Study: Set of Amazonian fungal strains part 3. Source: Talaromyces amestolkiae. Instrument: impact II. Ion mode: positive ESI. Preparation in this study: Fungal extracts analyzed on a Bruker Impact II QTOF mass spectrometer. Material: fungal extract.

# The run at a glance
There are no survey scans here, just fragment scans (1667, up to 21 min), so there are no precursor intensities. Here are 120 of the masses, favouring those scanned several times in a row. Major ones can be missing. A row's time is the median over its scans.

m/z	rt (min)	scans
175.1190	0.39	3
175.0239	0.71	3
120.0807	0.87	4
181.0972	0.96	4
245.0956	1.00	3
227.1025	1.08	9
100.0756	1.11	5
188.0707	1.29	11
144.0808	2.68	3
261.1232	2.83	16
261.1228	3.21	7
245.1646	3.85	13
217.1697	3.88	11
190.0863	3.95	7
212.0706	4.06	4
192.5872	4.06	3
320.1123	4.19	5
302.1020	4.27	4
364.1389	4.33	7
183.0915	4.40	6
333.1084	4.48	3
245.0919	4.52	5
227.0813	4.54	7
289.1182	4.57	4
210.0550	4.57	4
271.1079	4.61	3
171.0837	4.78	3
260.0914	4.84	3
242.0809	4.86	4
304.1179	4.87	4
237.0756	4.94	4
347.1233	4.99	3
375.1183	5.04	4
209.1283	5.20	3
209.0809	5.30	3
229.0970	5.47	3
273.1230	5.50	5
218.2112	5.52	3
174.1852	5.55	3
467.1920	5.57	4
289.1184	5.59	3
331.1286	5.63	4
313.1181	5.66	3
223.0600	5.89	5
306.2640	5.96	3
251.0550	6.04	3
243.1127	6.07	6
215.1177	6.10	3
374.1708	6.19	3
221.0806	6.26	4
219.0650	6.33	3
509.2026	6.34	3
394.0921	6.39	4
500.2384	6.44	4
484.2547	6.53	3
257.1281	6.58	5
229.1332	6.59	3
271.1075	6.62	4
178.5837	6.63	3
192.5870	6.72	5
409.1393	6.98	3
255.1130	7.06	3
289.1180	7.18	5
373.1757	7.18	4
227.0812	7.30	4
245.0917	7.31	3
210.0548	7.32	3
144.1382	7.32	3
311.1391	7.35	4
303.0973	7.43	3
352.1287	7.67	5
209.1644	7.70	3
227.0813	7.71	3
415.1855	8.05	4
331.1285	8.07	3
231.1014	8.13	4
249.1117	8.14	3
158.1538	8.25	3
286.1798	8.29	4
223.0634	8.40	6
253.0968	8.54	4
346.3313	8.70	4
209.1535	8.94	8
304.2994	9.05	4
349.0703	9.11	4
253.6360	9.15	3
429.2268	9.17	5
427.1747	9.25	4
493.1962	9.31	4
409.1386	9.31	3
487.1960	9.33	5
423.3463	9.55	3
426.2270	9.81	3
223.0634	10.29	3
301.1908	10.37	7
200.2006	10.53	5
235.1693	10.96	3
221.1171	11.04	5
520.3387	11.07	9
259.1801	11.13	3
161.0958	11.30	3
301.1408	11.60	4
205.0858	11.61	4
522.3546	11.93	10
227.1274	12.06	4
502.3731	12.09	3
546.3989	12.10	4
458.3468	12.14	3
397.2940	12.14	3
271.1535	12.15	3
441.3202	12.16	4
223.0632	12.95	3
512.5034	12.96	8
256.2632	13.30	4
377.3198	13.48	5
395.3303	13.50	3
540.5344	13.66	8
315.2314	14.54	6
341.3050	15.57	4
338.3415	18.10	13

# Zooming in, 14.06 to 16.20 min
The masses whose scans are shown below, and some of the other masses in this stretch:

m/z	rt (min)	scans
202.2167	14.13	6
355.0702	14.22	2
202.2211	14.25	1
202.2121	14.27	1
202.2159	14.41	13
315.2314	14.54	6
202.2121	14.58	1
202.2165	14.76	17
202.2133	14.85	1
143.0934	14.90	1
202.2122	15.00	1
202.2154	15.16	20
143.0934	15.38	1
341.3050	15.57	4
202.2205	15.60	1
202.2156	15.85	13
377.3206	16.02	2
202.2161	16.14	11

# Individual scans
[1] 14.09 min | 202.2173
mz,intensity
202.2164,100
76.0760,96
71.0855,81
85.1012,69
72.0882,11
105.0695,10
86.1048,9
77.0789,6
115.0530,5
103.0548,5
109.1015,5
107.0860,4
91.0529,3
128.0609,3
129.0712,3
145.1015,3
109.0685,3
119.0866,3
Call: C12H28NO+; most likely C12H27NO as [M+H]+. No structure assigned.
Fragment ions:
  202.2164 C12H28NO+ precursor
  109.1015 C8H13+
  85.1012 C6H13+
  76.0760 C3H10NO+
  71.0855 C5H11+

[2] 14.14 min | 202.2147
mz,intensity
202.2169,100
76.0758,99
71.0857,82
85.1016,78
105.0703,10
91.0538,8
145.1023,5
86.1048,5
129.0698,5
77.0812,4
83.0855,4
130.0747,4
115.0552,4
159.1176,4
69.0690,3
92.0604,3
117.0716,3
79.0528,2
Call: C12H28NO+; most likely C12H27NO as [M+H]+. No structure assigned.
Fragment ions:
  202.2169 C12H28NO+ precursor
  85.1016 C6H13+
  83.0855 C6H11+
  76.0758 C3H10NO+
  71.0857 C5H11+

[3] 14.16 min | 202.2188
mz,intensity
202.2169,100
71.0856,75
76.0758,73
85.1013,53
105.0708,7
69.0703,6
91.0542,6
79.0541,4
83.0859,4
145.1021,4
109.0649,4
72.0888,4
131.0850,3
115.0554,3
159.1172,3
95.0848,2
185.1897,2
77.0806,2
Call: C12H28NO+; most likely C12H27NO as [M+H]+. No structure assigned.
Fragment ions:
  202.2169 C12H28NO+ precursor
  85.1013 C6H13+
  83.0859 C6H11+
  76.0758 C3H10NO+
  71.0856 C5H11+
  69.0703 C5H9+

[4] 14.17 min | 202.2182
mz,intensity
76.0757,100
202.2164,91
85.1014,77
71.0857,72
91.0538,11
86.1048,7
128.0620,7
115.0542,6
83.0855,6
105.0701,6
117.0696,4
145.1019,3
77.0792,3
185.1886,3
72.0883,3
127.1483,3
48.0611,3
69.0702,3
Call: C12H28NO+; most likely C12H27NO as [M+H]+. No structure assigned.
Fragment ions:
  202.2164 C12H28NO+ precursor
  85.1014 C6H13+
  83.0855 C6H11+
  76.0757 C3H10NO+
  71.0857 C5H11+

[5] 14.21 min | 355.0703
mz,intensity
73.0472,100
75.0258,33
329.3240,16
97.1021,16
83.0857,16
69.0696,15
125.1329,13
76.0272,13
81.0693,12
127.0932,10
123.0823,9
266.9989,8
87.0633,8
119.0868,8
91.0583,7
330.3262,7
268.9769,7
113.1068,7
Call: Low-mass fragments fit 125.1329 C9H17+, 113.1068 C6H13N2+, 83.0857 C6H11+, 81.0693 C6H9+, 69.0696 C5H9+.

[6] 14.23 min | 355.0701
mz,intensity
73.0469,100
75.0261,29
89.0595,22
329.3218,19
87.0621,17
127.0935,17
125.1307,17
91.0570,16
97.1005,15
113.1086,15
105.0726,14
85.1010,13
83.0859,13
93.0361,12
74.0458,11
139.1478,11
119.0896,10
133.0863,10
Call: Low-mass fragments fit 139.1478 C10H19+, 133.0863 C6H13O3+, 97.1005 C7H13+, 89.0595 C4H9O2+, 85.1010 C6H13+, 83.0859 C6H11+.

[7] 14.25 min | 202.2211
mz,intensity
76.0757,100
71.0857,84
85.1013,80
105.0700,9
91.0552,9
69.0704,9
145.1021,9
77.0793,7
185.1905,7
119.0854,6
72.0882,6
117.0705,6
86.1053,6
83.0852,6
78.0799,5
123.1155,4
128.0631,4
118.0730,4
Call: Unassigned.

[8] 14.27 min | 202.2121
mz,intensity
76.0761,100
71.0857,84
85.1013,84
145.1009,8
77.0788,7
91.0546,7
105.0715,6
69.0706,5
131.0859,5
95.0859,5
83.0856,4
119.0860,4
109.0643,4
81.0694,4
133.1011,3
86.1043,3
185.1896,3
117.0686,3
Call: No confident match or formula.

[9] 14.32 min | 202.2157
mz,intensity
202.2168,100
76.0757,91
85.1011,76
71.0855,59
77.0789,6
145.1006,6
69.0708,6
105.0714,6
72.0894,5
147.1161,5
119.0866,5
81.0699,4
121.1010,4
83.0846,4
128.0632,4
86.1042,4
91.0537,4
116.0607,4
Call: C12H28NO+; most likely C12H27NO as [M+H]+. No structure assigned. This scan alone may not settle the call.
Fragment ions:
  202.2168 C12H28NO+ precursor
  85.1011 C6H13+
  83.0846 C6H11+
  81.0699 C6H9+
  76.0757 C3H10NO+
  71.0855 C5H11+
  69.0708 C5H9+

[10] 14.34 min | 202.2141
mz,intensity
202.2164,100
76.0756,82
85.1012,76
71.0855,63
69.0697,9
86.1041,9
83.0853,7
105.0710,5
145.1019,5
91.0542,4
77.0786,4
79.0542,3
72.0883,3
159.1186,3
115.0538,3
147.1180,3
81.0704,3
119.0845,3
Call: C12H28NO+; most likely C12H27NO as [M+H]+. No structure assigned.
Fragment ions:
  202.2164 C12H28NO+ precursor
  85.1012 C6H13+
  83.0853 C6H11+
  76.0756 C3H10NO+
  71.0855 C5H11+
  69.0697 C5H9+

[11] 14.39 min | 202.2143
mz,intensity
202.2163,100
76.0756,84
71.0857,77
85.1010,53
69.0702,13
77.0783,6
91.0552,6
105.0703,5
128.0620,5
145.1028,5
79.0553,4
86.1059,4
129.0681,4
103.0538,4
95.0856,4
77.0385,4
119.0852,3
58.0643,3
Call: C12H28NO+; most likely C12H27NO as [M+H]+. No structure assigned.
Fragment ions:
  202.2163 C12H28NO+ precursor
  95.0856 C7H11+
  85.1010 C6H13+
  76.0756 C3H10NO+
  71.0857 C5H11+
  69.0702 C5H9+

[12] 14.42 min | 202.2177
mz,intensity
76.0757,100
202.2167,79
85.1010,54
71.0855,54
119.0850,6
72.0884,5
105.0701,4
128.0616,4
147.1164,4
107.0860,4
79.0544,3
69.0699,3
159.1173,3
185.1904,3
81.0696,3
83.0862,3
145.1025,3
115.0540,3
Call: C12H28NO+; most likely C12H27NO as [M+H]+. No structure assigned.
Fragment ions:
  202.2167 C12H28NO+ precursor
  85.1010 C6H13+
  76.0757 C3H10NO+
  71.0855 C5H11+

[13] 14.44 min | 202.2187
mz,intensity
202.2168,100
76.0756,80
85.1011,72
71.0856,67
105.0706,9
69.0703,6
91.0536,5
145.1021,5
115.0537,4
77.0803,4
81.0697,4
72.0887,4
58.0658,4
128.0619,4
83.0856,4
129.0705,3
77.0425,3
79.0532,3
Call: C12H28NO+; most likely C12H27NO as [M+H]+. No structure assigned.
Fragment ions:
  202.2168 C12H28NO+ precursor
  85.1011 C6H13+
  83.0856 C6H11+
  81.0697 C6H9+
  76.0756 C3H10NO+
  71.0856 C5H11+
  69.0703 C5H9+
  58.0658 C3H8N+

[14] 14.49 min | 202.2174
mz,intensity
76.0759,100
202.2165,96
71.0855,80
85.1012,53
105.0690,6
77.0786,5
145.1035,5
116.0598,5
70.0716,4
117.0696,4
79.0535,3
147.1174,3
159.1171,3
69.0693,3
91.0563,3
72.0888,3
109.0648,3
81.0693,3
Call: C12H28NO+; most likely C12H27NO as [M+H]+. No structure assigned.
Fragment ions:
  202.2165 C12H28NO+ precursor
  85.1012 C6H13+
  76.0759 C3H10NO+
  71.0855 C5H11+

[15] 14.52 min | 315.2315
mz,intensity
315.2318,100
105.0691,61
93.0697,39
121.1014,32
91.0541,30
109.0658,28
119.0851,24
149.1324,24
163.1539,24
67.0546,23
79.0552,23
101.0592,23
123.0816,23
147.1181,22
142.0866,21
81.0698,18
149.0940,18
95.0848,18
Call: Composition C21H31O2+; not identified further.

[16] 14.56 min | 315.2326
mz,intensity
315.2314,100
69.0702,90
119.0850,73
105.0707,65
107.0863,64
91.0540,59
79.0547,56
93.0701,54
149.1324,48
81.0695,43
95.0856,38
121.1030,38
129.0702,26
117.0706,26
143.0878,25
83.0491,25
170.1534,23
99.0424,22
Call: Ion formula probably C21H31O2+.
Fragment ions:
  315.2314 C21H31O2+ precursor
  149.1324 C11H17+
  129.0702 C10H9+
  119.0850 C9H11+
  117.0706 C9H9+
  107.0863 C8H11+
  105.0707 C8H9+
  95.0856 C7H11+
  93.0701 C7H9+
  91.0540 C7H7+
  83.0491 C5H7O+
  81.0695 C6H9+
  79.0547 C6H7+
  69.0702 C5H9+

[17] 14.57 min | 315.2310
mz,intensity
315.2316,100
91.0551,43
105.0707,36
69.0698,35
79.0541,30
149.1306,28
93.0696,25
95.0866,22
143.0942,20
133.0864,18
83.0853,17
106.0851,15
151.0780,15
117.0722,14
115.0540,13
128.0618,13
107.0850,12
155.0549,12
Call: Composition C21H31O2+; not identified further.
Fragment ions:
  315.2316 C21H31O2+ precursor
  128.0618 C10H8+•
  115.0540 C9H7+
  107.0850 C8H11+
  105.0707 C8H9+
  93.0696 C7H9+
  91.0551 C7H7+
  83.0853 C6H11+
  79.0541 C6H7+
  69.0698 C5H9+

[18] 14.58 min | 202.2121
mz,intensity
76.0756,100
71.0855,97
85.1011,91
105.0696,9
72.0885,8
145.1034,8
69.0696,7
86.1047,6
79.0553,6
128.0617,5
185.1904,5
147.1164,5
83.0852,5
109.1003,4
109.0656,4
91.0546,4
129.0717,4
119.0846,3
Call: Unassigned.

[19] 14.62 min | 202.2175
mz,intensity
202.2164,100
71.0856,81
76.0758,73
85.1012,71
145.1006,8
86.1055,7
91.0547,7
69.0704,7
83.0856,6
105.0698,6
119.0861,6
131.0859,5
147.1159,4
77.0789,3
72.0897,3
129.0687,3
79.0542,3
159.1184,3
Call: C12H28NO+; most likely C12H27NO as [M+H]+. No structure assigned.
Fragment ions:
  202.2164 C12H28NO+ precursor
  85.1012 C6H13+
  83.0856 C6H11+
  76.0758 C3H10NO+
  71.0856 C5H11+
  69.0704 C5H9+

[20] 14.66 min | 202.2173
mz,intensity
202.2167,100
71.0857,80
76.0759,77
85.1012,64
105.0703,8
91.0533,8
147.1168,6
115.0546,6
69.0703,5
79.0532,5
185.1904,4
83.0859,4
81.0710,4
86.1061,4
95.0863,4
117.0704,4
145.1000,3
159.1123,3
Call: C12H28NO+; most likely C12H27NO as [M+H]+. No structure assigned.
Fragment ions:
  202.2167 C12H28NO+ precursor
  185.1904 C12H25O+
  95.0863 C7H11+
  85.1012 C6H13+
  83.0859 C6H11+
  76.0759 C3H10NO+
  71.0857 C5H11+
  69.0703 C5H9+

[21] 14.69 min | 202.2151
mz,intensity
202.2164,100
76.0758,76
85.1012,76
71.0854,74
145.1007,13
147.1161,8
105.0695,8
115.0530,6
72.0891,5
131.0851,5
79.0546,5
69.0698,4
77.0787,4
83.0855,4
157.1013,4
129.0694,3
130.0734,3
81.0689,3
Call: C12H28NO+; most likely C12H27NO as [M+H]+. No structure assigned.
Fragment ions:
  202.2164 C12H28NO+ precursor
  85.1012 C6H13+
  83.0855 C6H11+
  76.0758 C3H10NO+
  71.0854 C5H11+
  69.0698 C5H9+

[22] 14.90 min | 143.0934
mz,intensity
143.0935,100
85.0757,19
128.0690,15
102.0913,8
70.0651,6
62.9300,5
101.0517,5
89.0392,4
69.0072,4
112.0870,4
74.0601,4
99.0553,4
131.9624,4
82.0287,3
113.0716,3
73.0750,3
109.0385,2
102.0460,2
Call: Low-mass fragments fit 113.0716 C5H9N2O+, 112.0870 C5H10N3+, 102.0913 C5H12NO+, 99.0553 C4H7N2O+, 85.0757 C4H9N2+, 82.0287 C4H4NO+, 74.0601 C3H8NO+, 70.0651 C4H8N+.

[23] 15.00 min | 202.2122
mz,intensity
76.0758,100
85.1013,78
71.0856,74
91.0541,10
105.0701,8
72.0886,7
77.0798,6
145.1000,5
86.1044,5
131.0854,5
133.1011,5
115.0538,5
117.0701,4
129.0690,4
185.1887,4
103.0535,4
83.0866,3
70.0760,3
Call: Unknown.

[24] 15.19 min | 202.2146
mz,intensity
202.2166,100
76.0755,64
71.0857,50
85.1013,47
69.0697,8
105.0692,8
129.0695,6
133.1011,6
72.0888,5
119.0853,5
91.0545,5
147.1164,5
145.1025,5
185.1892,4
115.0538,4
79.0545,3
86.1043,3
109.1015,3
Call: C12H28NO+; most likely C12H27NO as [M+H]+. No structure assigned.
Fragment ions:
  202.2166 C12H28NO+ precursor
  185.1892 C12H25O+
  109.1015 C8H13+
  85.1013 C6H13+
  76.0755 C3H10NO+
  71.0857 C5H11+
  69.0697 C5H9+

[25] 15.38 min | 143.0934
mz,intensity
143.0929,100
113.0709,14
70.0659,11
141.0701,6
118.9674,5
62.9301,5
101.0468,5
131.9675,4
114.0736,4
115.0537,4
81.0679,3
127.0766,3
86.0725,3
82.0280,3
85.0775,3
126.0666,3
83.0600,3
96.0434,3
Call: Mass differences fit NH3 to 126.0666, C3H6 to 101.0468. Low-mass fragments fit 113.0709 C5H9N2O+, 83.0600 C4H7N2+, 70.0659 C4H8N+.

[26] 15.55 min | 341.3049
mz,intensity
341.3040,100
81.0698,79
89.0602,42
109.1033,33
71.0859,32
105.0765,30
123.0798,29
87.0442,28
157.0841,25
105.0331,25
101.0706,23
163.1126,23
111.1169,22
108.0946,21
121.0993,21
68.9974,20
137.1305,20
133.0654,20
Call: Ion formula probably C21H41O3+.

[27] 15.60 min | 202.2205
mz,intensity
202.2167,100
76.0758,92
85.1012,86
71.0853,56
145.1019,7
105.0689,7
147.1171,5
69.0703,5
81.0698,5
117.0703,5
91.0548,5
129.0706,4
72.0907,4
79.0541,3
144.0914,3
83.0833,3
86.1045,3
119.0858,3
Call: Unassigned.

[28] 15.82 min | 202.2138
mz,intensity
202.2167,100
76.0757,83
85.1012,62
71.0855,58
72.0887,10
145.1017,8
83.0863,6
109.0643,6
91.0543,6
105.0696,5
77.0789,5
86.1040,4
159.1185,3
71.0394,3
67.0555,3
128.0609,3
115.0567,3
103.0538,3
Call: C12H28NO+; most likely C12H27NO as [M+H]+. No structure assigned.
Fragment ions:
  202.2167 C12H28NO+ precursor
  85.1012 C6H13+
  83.0863 C6H11+
  76.0757 C3H10NO+
  71.0855 C5H11+

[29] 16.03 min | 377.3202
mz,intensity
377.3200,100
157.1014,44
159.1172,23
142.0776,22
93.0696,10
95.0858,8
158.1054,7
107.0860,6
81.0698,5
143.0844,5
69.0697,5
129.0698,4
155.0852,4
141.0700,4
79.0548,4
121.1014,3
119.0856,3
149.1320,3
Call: Ion formula probably C28H41+.
Fragment ions:
  377.3200 C28H41+ precursor
  159.1172 C12H15+
  157.1014 C12H13+
  155.0852 C12H11+
  149.1320 C11H17+
  142.0776 C11H10+•
  141.0700 C11H9+
  129.0698 C10H9+
  121.1014 C9H13+
  119.0856 C9H11+
  107.0860 C8H11+
  95.0858 C7H11+
  93.0696 C7H9+
  81.0698 C6H9+
  79.0548 C6H7+
  69.0697 C5H9+

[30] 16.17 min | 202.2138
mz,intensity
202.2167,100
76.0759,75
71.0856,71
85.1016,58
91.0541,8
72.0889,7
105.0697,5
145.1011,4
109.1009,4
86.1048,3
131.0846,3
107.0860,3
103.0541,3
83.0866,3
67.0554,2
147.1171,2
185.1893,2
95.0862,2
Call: C12H28NO+; most likely C12H27NO as [M+H]+. No structure assigned.
Fragment ions:
  202.2167 C12H28NO+ precursor
  109.1009 C8H13+
  85.1016 C6H13+
  76.0759 C3H10NO+
  71.0856 C5H11+

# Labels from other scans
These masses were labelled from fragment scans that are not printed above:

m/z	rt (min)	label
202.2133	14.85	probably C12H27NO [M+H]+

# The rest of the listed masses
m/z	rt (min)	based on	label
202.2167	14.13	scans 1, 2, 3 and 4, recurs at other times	probably C12H27NO [M+H]+ (perhaps background, or a peak's tail)
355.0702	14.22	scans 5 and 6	unassigned
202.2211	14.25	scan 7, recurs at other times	unassigned (perhaps background, or a peak's tail)
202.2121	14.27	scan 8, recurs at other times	unassigned (perhaps background, or a peak's tail)
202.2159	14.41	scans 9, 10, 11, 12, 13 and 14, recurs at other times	probably C12H27NO [M+H]+ (perhaps background, or a peak's tail)
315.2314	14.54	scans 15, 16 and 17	probably C21H31O2+
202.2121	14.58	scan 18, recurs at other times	unassigned (perhaps background, or a peak's tail)
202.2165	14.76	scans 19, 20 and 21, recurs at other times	probably C12H27NO [M+H]+ (perhaps background, or a peak's tail)
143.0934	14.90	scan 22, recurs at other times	unassigned (perhaps background, or a peak's tail)
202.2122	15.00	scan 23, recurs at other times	unassigned (perhaps background, or a peak's tail)
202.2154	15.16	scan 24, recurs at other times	probably C12H27NO [M+H]+ (perhaps background, or a peak's tail)
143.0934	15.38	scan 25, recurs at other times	unassigned (perhaps background, or a peak's tail)
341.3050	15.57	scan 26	tentatively C21H41O3+
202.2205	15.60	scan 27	unassigned
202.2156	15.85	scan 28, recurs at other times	probably C12H27NO [M+H]+ (perhaps background, or a peak's tail)
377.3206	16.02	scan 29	tentatively C28H41+
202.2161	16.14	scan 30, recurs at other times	probably C12H27NO [M+H]+ (perhaps background, or a peak's tail)